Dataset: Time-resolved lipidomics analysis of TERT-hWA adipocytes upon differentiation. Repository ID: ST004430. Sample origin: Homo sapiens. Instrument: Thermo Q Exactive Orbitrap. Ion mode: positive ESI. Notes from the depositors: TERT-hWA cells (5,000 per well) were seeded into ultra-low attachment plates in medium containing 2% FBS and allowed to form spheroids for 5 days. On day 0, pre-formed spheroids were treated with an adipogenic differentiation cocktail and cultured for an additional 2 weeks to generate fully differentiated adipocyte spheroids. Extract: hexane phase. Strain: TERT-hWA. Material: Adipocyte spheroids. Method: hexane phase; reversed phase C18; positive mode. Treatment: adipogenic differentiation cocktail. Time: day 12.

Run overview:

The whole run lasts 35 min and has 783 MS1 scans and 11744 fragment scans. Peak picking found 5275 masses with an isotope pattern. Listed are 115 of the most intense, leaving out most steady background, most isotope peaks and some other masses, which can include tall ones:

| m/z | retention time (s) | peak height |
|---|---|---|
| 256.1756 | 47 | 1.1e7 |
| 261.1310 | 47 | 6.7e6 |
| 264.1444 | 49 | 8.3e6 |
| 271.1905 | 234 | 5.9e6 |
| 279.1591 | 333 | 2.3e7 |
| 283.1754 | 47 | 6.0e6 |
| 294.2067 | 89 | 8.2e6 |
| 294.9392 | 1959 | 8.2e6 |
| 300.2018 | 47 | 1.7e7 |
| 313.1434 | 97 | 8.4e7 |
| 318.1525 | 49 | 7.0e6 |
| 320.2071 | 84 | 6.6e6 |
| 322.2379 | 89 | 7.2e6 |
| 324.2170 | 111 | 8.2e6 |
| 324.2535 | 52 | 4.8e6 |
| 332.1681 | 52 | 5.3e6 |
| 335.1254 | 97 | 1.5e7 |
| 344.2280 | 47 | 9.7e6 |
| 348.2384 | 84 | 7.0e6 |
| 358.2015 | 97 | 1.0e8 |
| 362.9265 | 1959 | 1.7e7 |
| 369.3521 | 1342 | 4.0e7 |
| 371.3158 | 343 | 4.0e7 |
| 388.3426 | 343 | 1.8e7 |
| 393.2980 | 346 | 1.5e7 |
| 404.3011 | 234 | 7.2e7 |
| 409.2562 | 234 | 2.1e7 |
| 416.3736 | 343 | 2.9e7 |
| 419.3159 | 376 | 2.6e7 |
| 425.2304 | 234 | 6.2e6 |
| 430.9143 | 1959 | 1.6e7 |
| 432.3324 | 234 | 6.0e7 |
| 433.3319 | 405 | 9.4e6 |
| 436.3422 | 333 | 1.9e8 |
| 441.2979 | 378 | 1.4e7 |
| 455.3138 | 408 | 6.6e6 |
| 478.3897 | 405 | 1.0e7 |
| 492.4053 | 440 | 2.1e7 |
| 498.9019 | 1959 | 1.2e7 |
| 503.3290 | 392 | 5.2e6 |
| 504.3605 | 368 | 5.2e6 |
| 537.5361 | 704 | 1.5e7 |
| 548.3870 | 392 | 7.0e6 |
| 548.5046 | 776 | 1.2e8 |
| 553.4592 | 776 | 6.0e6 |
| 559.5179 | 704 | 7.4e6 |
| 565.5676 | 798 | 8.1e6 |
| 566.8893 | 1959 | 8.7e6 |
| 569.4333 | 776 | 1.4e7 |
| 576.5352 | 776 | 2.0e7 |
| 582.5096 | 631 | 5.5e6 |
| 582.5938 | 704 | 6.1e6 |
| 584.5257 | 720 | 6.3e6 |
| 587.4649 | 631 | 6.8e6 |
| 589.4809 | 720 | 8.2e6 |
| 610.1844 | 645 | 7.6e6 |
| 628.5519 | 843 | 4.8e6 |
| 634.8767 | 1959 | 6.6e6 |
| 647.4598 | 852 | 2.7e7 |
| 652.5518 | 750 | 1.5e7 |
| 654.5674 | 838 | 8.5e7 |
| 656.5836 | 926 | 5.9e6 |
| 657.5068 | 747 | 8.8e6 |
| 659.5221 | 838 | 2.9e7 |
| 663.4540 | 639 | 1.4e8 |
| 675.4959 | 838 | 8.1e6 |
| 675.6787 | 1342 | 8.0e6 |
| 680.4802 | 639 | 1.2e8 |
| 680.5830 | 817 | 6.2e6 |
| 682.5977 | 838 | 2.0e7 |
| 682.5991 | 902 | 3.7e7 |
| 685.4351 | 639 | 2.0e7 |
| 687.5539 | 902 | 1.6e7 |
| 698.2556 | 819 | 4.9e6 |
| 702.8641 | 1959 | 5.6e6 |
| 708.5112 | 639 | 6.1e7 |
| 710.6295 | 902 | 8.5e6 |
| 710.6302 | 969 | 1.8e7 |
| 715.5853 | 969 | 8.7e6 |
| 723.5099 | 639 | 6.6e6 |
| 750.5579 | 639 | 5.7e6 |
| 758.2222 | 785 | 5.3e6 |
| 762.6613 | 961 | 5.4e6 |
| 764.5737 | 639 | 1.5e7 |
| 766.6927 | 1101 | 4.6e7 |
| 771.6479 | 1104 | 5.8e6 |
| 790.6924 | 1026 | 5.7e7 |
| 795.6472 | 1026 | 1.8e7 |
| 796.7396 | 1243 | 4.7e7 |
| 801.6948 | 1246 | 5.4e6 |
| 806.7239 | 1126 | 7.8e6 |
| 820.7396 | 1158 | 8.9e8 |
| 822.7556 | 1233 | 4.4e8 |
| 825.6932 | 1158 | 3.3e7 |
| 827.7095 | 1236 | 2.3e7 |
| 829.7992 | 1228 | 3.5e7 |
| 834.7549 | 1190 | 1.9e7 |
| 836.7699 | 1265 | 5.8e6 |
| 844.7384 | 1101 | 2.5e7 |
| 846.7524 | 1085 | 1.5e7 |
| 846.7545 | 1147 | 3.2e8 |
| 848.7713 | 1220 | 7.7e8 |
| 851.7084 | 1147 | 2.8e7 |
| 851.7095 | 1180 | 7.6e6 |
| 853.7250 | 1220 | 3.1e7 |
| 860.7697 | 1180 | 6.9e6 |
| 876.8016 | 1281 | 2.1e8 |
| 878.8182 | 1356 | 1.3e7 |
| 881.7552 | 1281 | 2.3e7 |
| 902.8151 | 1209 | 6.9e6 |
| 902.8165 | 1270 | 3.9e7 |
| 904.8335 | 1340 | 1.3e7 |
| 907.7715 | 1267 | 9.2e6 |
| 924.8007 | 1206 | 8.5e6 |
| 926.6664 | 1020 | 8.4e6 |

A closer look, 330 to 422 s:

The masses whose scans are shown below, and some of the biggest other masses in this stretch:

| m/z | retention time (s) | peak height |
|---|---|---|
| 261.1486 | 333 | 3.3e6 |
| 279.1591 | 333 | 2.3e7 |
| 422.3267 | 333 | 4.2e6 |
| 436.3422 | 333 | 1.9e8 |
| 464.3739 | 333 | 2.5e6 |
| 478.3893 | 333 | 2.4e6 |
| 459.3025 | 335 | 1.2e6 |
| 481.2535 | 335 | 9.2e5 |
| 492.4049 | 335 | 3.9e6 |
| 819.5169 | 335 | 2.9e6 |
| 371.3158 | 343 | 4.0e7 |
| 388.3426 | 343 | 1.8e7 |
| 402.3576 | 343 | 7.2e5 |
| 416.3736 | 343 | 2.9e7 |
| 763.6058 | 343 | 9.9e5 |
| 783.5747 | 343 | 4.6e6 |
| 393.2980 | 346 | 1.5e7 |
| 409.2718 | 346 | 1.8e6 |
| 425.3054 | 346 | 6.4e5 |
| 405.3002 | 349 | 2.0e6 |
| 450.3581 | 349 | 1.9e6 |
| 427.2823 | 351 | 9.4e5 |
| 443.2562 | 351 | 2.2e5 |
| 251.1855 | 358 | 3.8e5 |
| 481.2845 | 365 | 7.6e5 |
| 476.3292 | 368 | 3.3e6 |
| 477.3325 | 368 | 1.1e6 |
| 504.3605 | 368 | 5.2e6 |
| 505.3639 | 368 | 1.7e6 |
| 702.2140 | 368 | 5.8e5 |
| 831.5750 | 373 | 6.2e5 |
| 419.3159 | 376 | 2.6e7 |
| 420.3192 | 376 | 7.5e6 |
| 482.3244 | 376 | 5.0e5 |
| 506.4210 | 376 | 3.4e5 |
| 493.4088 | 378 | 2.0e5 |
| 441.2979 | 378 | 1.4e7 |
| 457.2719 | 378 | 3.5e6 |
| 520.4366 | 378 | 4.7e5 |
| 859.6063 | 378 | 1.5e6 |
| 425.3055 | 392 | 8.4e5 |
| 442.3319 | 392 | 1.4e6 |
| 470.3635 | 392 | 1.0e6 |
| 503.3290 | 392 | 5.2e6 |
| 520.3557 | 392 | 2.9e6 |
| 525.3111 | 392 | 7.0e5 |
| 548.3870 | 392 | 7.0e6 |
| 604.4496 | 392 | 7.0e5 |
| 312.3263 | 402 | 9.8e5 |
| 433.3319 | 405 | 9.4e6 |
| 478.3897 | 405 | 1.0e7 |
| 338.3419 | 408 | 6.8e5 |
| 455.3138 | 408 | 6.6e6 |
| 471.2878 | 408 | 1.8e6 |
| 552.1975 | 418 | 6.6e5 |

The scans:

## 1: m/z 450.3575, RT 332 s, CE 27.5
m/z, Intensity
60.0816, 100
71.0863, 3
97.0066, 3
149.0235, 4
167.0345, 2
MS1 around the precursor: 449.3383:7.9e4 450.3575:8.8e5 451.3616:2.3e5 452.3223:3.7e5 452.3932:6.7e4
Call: Composition C27H48NO4+; not identified further. Confidence 0.97.
Assigned peaks: 60.0816 C3H10N+; 149.0235 C8H5O3+

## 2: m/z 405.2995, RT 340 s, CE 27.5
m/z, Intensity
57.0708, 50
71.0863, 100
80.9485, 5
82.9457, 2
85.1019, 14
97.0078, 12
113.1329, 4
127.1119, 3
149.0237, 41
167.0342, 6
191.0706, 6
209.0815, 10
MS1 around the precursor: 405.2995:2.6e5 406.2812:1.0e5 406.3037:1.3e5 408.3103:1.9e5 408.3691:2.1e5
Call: C25H41O4+; most likely C25H40O4 as [M+H]+. No structure assigned. Confidence 0.98. Likely class: Benzene and substituted derivatives.
Assigned peaks: 57.0708 C4H9+; 71.0863 C5H11+; 85.1019 C6H13+; 113.1329 C8H17+; 149.0237 C8H5O3+; 167.0342 C8H7O4+; 191.0706 C11H11O3+; 209.0815 C11H13O4+

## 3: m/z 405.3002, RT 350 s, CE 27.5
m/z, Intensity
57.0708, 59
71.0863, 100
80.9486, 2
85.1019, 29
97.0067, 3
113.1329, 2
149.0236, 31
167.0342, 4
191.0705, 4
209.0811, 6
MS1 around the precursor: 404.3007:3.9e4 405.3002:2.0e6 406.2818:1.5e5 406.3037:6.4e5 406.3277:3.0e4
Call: C25H41O4+; most likely C25H40O4 as [M+H]+. No structure assigned. Confidence 0.98.
Assigned peaks: 57.0708 C4H9+; 71.0863 C5H11+; 85.1019 C6H13+; 149.0236 C8H5O3+; 167.0342 C8H7O4+; 191.0705 C11H11O3+; 209.0811 C11H13O4+

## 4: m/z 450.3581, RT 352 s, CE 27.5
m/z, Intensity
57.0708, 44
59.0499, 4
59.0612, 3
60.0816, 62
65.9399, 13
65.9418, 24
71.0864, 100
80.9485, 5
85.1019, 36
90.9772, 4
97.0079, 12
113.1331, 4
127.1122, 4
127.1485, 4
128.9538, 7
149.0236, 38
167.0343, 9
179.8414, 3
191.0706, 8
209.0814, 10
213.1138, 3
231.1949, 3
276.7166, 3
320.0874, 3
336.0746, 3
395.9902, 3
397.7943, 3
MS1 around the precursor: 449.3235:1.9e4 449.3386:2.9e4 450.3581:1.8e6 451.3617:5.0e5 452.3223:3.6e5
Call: Composition C27H48NO4+; not identified further. Confidence 0.99. Likely class: Benzene and substituted derivatives.
Assigned peaks: 57.0708 C4H9+; 71.0864 C5H11+; 85.1019 C6H13+; 113.1331 C8H17+; 127.1485 C9H19+; 149.0236 C8H5O3+; 167.0343 C8H7O4+; 191.0706 C11H11O3+; 209.0814 C11H13O4+

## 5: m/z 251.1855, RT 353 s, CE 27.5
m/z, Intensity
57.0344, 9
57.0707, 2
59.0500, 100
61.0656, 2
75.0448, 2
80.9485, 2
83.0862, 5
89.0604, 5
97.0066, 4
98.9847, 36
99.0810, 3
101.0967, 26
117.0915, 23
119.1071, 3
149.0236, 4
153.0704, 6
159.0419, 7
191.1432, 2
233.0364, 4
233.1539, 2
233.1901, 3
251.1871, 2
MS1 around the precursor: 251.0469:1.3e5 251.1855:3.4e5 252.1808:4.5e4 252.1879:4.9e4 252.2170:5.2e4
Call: C12H27O5+; most likely C12H26O5 as [M+H]+. No structure assigned. Confidence 0.98.
Ranked candidates for C12H26O5 [M+H]+: 0.31 Tetrapropylene glycol, CC(O)COC(C)COC(C)COC(C)CO; 0.06 1-[2-[2-(2-hydroxypropoxy)propoxy]propoxy]propan-2-ol, CC(O)COCC(C)OCC(C)OCC(C)O; 0.05 3-[3-[3-(3-hydroxypropoxy)propoxy]propoxy]propan-1-ol, OCCCOCCCOCCCOCCCO; 0.03 CC(O)COC(C)COCC(C)OCC(C)O; 0.55 not listed
Assigned peaks: 57.0344 C3H5O+; 59.0500 C3H7O+; 83.0862 C6H11+; 89.0604 C4H9O2+; 101.0967 C6H13O+; 117.0915 C6H13O2+; 251.1871 C12H27O5+ precursor

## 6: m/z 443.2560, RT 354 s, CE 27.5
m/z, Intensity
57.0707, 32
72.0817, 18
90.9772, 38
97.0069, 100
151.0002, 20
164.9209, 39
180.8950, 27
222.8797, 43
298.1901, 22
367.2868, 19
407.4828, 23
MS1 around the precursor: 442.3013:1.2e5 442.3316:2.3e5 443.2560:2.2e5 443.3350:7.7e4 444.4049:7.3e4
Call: This mass peaks at the same time as that of scan 2, and together they fit one molecule, C25H40O4, as [M+H]+ there and [M+K]+ here. The ion is then C25H40KO4+.

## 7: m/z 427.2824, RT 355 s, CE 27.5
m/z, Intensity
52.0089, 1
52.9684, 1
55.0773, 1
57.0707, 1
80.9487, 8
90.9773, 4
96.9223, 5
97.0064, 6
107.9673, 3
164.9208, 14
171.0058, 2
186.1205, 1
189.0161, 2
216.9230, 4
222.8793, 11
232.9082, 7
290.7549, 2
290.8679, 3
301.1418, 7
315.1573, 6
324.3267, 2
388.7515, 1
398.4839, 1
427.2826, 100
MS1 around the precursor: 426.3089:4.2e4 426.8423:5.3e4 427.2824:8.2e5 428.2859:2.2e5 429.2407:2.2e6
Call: This mass peaks at the same time as that of scan 2, and together they fit one molecule, C25H40O4, as [M+H]+ there and [M+Na]+ here. So this ion is probably C25H40NaO4+.

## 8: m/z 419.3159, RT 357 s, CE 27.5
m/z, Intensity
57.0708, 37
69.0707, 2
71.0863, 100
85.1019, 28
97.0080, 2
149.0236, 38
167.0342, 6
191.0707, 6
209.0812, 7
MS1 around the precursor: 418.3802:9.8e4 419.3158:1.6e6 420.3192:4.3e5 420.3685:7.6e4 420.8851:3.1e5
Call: Best formula C26H42O4 as [M+H]+; not identified further.
Assigned peaks: 57.0708 C4H9+; 71.0863 C5H11+; 85.1019 C6H13+; 149.0236 C8H5O3+; 167.0342 C8H7O4+; 191.0707 C11H11O3+; 209.0812 C11H13O4+

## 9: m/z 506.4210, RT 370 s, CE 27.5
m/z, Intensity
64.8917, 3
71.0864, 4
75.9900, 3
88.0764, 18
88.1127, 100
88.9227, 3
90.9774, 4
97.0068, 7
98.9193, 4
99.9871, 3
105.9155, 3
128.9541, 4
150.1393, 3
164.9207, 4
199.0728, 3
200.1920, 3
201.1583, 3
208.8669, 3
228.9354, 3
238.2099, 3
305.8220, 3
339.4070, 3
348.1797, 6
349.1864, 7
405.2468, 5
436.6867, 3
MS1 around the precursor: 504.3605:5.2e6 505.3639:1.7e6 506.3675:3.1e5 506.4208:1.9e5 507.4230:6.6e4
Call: Tentative composition C31H56NO4+. Confidence 0.73. The spectrum may be mixed.
Assigned peaks: 71.0864 C5H11+

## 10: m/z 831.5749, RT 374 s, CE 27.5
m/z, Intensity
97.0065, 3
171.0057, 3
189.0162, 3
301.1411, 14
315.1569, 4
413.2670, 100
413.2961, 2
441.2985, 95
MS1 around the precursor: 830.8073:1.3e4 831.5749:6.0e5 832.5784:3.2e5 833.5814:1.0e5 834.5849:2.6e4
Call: C50H80NaO8+; most likely C25H40O4 as [2M+Na]+. No structure assigned. Confidence 0.85. Likely class: Benzene and substituted derivatives. This ion alone may not settle the call.
Assigned peaks: 301.1411 C16H22NaO4+; 413.2670 C24H38NaO4+; 441.2985 C26H42NaO4+

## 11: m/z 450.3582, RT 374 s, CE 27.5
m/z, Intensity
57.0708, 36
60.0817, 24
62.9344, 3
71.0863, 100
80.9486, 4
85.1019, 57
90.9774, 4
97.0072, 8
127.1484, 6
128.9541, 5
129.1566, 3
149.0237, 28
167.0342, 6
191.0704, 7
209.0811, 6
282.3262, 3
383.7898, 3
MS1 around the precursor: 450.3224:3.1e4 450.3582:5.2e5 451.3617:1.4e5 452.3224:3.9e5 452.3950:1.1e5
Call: Composition C27H48NO4+; not identified further. Confidence 0.99. Likely class: Benzene and substituted derivatives.
Assigned peaks: 57.0708 C4H9+; 71.0863 C5H11+; 85.1019 C6H13+; 127.1484 C9H19+; 149.0237 C8H5O3+; 167.0342 C8H7O4+; 191.0704 C11H11O3+; 209.0811 C11H13O4+

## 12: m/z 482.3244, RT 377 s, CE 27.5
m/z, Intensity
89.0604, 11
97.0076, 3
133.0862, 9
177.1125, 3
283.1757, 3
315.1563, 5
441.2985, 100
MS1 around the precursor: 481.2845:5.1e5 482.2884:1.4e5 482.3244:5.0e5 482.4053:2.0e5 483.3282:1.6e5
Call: Composition C28H45NNaO4+; not identified further. This ion alone may not settle the call. Confidence 0.95.
Assigned peaks: 441.2985 C26H42NaO4+ (C2H3N lost)

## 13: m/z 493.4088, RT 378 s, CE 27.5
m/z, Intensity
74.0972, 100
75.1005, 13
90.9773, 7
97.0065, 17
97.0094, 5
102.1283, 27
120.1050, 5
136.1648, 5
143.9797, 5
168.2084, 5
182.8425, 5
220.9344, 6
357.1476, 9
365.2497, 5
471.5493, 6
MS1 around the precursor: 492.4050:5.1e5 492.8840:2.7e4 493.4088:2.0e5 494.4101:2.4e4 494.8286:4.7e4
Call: Tentative composition C30H54NO4+. What was isolated is the M+1 isotope of that ion. Confidence 0.81.

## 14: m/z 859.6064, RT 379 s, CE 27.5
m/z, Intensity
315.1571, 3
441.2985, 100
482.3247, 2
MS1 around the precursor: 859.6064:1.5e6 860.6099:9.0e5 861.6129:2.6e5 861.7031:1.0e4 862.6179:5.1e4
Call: This mass peaks at the same time as that of scan 8, and together they fit one molecule, C26H42O4, as [M+H]+ there and [2M+Na]+ here. So this ion is probably C52H84NaO8+.
Assigned peaks: 441.2985 C26H42NaO4+

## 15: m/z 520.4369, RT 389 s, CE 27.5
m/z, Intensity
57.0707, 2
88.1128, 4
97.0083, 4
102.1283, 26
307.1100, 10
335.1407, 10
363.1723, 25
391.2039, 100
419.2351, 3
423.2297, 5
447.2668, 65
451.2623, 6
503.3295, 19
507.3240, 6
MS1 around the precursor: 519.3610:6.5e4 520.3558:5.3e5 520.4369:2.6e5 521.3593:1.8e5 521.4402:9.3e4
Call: Tentative composition C32H58NO4+. A better scan would help confirm this. Some main peaks are unassigned, so the spectrum may be mixed. The spectrum may be mixed.

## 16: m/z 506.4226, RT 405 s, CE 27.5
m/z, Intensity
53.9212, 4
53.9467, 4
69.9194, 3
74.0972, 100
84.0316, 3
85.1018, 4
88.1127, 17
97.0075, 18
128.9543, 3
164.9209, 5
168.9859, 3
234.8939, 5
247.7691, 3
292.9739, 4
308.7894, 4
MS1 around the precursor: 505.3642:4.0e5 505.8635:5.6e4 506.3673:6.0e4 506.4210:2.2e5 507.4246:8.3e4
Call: Low-mass fragments fit 88.1127 C5H14N+, 74.0972 C4H12N+. Candidate ion formulas, none certain: C31H56NO4+, score 0.34. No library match.

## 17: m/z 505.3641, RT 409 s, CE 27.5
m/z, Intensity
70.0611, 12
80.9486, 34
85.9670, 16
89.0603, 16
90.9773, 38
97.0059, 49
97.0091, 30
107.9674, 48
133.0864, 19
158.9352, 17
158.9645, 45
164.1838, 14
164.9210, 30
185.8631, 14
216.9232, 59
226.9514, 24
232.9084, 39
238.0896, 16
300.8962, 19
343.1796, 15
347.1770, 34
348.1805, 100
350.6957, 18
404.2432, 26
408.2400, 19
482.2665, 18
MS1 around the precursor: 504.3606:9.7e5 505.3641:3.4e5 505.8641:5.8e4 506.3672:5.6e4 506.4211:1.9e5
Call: Low-mass fragments fit 133.0864 C6H13O3+, 89.0603 C4H9O2+. Possible markers: 133.0864 (polyethylene glycol unit), 89.0603 (polyethylene glycol unit). No confident formula. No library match.

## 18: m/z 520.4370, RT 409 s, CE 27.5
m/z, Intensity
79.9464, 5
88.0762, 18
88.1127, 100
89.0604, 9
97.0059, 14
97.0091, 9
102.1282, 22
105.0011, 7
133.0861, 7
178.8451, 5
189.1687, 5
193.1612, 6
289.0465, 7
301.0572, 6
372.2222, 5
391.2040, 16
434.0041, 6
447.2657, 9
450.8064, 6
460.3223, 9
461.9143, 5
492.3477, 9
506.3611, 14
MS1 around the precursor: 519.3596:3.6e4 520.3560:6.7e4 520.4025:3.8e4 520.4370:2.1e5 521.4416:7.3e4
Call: Tentative composition C32H58NO4+. Confidence 0.55.
Assigned peaks: 88.0762 C4H10NO+; 88.1127 C5H14N+; 102.1282 C6H16N+

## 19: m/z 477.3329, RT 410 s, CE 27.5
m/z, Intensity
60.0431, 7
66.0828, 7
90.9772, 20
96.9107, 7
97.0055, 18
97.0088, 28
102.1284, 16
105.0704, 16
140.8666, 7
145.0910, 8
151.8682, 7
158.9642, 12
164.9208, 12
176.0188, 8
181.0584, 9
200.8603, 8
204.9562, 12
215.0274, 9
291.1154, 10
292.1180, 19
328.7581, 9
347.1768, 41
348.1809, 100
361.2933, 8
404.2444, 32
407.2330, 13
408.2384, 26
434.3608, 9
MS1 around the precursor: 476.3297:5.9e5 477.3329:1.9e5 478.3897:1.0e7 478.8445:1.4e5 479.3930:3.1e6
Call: Tentative composition C28H47NO3P+. What was isolated is the M+1 isotope of that ion.

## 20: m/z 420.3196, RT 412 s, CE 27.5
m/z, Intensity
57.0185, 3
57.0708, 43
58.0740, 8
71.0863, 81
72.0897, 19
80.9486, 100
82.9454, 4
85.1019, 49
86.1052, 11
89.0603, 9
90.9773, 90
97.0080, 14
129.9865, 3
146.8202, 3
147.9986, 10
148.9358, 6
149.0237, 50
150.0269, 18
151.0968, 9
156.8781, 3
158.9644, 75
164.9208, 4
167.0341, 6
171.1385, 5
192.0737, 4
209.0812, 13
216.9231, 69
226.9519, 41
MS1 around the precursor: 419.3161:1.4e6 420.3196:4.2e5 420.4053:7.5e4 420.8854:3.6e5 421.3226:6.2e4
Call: Composition C26H43O4+; not identified further. What was isolated is the M+1 isotope of that ion.

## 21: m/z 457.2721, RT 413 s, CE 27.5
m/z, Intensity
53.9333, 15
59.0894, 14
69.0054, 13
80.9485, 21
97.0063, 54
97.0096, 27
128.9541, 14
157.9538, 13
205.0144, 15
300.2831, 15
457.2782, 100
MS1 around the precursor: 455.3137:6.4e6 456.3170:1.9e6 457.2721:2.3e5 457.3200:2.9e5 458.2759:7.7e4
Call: This mass peaks at the same time as that of scan 8, and together they fit one molecule, C26H42O4, as [M+H]+ there and [M+K]+ here. So this ion is probably C26H42KO4+.

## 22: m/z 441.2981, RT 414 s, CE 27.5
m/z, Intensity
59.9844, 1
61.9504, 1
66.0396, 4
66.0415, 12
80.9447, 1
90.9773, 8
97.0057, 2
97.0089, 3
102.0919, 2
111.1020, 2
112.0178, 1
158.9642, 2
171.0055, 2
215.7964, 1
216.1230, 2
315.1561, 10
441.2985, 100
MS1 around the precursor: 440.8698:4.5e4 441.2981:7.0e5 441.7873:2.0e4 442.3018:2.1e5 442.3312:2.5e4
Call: This mass peaks at the same time as that of scan 8, and together they fit one molecule, C26H42O4, as [M+H]+ there and [M+Na]+ here. That would make the ion C26H42NaO4+.

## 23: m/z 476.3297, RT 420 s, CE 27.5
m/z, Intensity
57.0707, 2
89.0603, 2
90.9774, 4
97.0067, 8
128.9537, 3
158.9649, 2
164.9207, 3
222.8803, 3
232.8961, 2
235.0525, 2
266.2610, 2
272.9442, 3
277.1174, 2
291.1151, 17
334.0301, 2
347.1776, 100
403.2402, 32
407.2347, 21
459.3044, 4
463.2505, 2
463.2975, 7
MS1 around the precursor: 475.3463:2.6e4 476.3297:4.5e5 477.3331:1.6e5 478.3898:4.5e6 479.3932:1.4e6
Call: Tentatively bis(2,4-ditert-butylphenyl) hydrogen phosphite, CC(C)(C)c1ccc(OP(O)Oc2ccc(C(C)(C)C)cc2C(C)(C)C)c(C(C)(C)C)c1 (C28H43O3P, [M+NH4]+). Confidence 0.56. Likely class: Benzene and substituted derivatives.
Ranked candidates for C28H43O3P [M+NH4]+: 0.56 bis(2,4-ditert-butylphenyl) hydrogen phosphite, CC(C)(C)c1ccc(OP(O)Oc2ccc(C(C)(C)C)cc2C(C)(C)C)c(C(C)(C)C)c1; 0.44 not listed
Assigned peaks: 291.1151 C16H20O3P+; 347.1776 C20H28O3P+; 403.2402 C24H36O3P+ (C4H11N lost)

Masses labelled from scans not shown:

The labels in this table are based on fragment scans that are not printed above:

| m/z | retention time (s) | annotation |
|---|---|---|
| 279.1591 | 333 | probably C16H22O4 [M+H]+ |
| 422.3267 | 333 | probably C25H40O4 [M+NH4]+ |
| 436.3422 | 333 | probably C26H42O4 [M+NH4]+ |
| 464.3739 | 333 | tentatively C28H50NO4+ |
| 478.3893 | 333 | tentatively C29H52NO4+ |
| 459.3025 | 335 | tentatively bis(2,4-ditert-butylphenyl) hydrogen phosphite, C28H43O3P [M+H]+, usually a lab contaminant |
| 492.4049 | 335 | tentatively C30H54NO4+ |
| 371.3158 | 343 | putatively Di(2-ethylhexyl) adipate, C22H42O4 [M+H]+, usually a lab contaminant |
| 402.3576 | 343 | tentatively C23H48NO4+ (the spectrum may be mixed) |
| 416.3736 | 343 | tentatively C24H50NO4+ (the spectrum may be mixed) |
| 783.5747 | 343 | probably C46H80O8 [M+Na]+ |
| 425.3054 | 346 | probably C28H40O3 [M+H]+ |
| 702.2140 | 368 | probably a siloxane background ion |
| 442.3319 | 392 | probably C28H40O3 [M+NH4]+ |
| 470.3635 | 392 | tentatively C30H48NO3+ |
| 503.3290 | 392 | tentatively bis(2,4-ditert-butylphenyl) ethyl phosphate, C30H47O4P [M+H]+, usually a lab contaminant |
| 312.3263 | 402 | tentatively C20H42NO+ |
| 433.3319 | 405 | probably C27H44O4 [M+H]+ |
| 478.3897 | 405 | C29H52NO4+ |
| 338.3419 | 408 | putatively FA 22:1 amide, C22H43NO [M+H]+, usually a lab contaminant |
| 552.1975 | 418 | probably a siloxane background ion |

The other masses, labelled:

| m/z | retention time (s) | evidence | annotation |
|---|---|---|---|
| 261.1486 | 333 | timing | probably [M+H-H2O]+ of the molecule that gives 279.1591 (C16H22O4) |
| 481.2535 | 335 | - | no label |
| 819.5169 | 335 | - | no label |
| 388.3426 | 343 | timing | probably [M+NH4]+ of the molecule that gives 371.3158 (putatively Di(2-ethylhexyl) adipate), usually a lab contaminant |
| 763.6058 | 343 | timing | probably [2M+Na]+ of the molecule that gives 371.3158 (putatively Di(2-ethylhexyl) adipate), usually a lab contaminant |
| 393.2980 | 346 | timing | probably [M+Na]+ of the molecule that gives 371.3158 (putatively Di(2-ethylhexyl) adipate), usually a lab contaminant |
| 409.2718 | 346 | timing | probably [M+K]+ of the molecule that gives 371.3158 (putatively Di(2-ethylhexyl) adipate), usually a lab contaminant |
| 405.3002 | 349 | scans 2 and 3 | probably C25H40O4 [M+H]+ |
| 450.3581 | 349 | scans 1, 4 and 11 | C27H48NO4+ |
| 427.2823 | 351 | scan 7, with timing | probably [M+Na]+ of the molecule that gives 405.3002 (C25H40O4) |
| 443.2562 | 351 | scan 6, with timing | probably [M+K]+ of the molecule that gives 405.3002 (C25H40O4) |
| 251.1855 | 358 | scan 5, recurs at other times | probably C12H26O5 [M+H]+ (perhaps background, or a peak's tail) |
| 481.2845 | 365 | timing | probably [M+Na]+ of the molecule that gives 476.3292 (C28H43O3P), usually a lab contaminant |
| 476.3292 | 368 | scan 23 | tentatively bis(2,4-ditert-butylphenyl) hydrogen phosphite, C28H43O3P [M+NH4]+, usually a lab contaminant |
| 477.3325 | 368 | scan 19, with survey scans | probably an isotope peak of 476.3292 |
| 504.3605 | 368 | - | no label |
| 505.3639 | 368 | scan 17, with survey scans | probably an isotope peak of 504.3605 |
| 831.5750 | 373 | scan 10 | probably C25H40O4 [2M+Na]+ |
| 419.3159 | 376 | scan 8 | probably C26H42O4 [M+H]+ |
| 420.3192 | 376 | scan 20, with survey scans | probably an isotope peak of 419.3159 |
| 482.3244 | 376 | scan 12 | probably C28H45NNaO4+ |
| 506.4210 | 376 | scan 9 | tentatively C31H56NO4+ (the spectrum may be mixed) |
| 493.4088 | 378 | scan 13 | perhaps an isotope peak of C30H54NO4+ |
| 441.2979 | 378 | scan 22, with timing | probably [M+Na]+ of the molecule that gives 419.3159 (C26H42O4) |
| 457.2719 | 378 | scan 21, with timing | probably [M+K]+ of the molecule that gives 419.3159 (C26H42O4) |
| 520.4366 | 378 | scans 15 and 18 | tentatively C32H58NO4+ (the spectrum may be mixed) |
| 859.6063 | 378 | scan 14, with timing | probably [2M+Na]+ of the molecule that gives 419.3159 (C26H42O4) |
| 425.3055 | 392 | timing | probably [M+H]+ of the molecule that gives 442.3319 (C28H40O3) |
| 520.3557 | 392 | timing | probably [M+NH4]+ of the molecule that gives 503.3290 (tentatively bis(2,4-ditert-butylphenyl) ethyl phosphate), usually a lab contaminant |
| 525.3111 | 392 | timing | probably [M+Na]+ of the molecule that gives 503.3290 (tentatively bis(2,4-ditert-butylphenyl) ethyl phosphate), usually a lab contaminant |
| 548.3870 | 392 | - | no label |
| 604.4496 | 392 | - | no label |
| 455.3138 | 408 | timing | probably [M+Na]+ of the molecule that gives 433.3319 (C27H44O4) |
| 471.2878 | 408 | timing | probably [M+K]+ of the molecule that gives 433.3319 (C27H44O4) |

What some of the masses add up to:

- At 333 s, 2 masses probably come from one molecule, C16H22O4: 279.1591 [M+H]+ and 261.1486 [M+H-H2O]+.
- At 343 s, 5 masses probably come from one molecule, putatively Di(2-ethylhexyl) adipate (C22H42O4), usually a lab contaminant: 371.3158 [M+H]+, 393.2980 [M+Na]+, 388.3426 [M+NH4]+, 409.2718 [M+K]+ and 763.6058 [2M+Na]+.
- At 349 s, 3 masses probably come from one molecule, C25H40O4: 405.3002 [M+H]+, 427.2823 [M+Na]+ and 443.2562 [M+K]+.
- At 368 s, 2 masses probably come from one molecule, tentatively bis(2,4-ditert-butylphenyl) hydrogen phosphite (C28H43O3P), usually a lab contaminant: 476.3292 [M+NH4]+ and 481.2845 [M+Na]+.
- At 376 s, 4 masses probably come from one molecule, C26H42O4: 419.3159 [M+H]+, 441.2979 [M+Na]+, 457.2719 [M+K]+ and 859.6063 [2M+Na]+.
- At 392 s, 3 masses probably come from one molecule, tentatively bis(2,4-ditert-butylphenyl) ethyl phosphate (C30H47O4P), usually a lab contaminant: 503.3290 [M+H]+, 525.3111 [M+Na]+ and 520.3557 [M+NH4]+.
- At 392 s, 2 masses probably come from one molecule, C28H40O3: 442.3319 [M+NH4]+ and 425.3055 [M+H]+.
- At 405 s, 3 masses probably come from one molecule, C27H44O4: 433.3319 [M+H]+, 455.3138 [M+Na]+ and 471.2878 [M+K]+.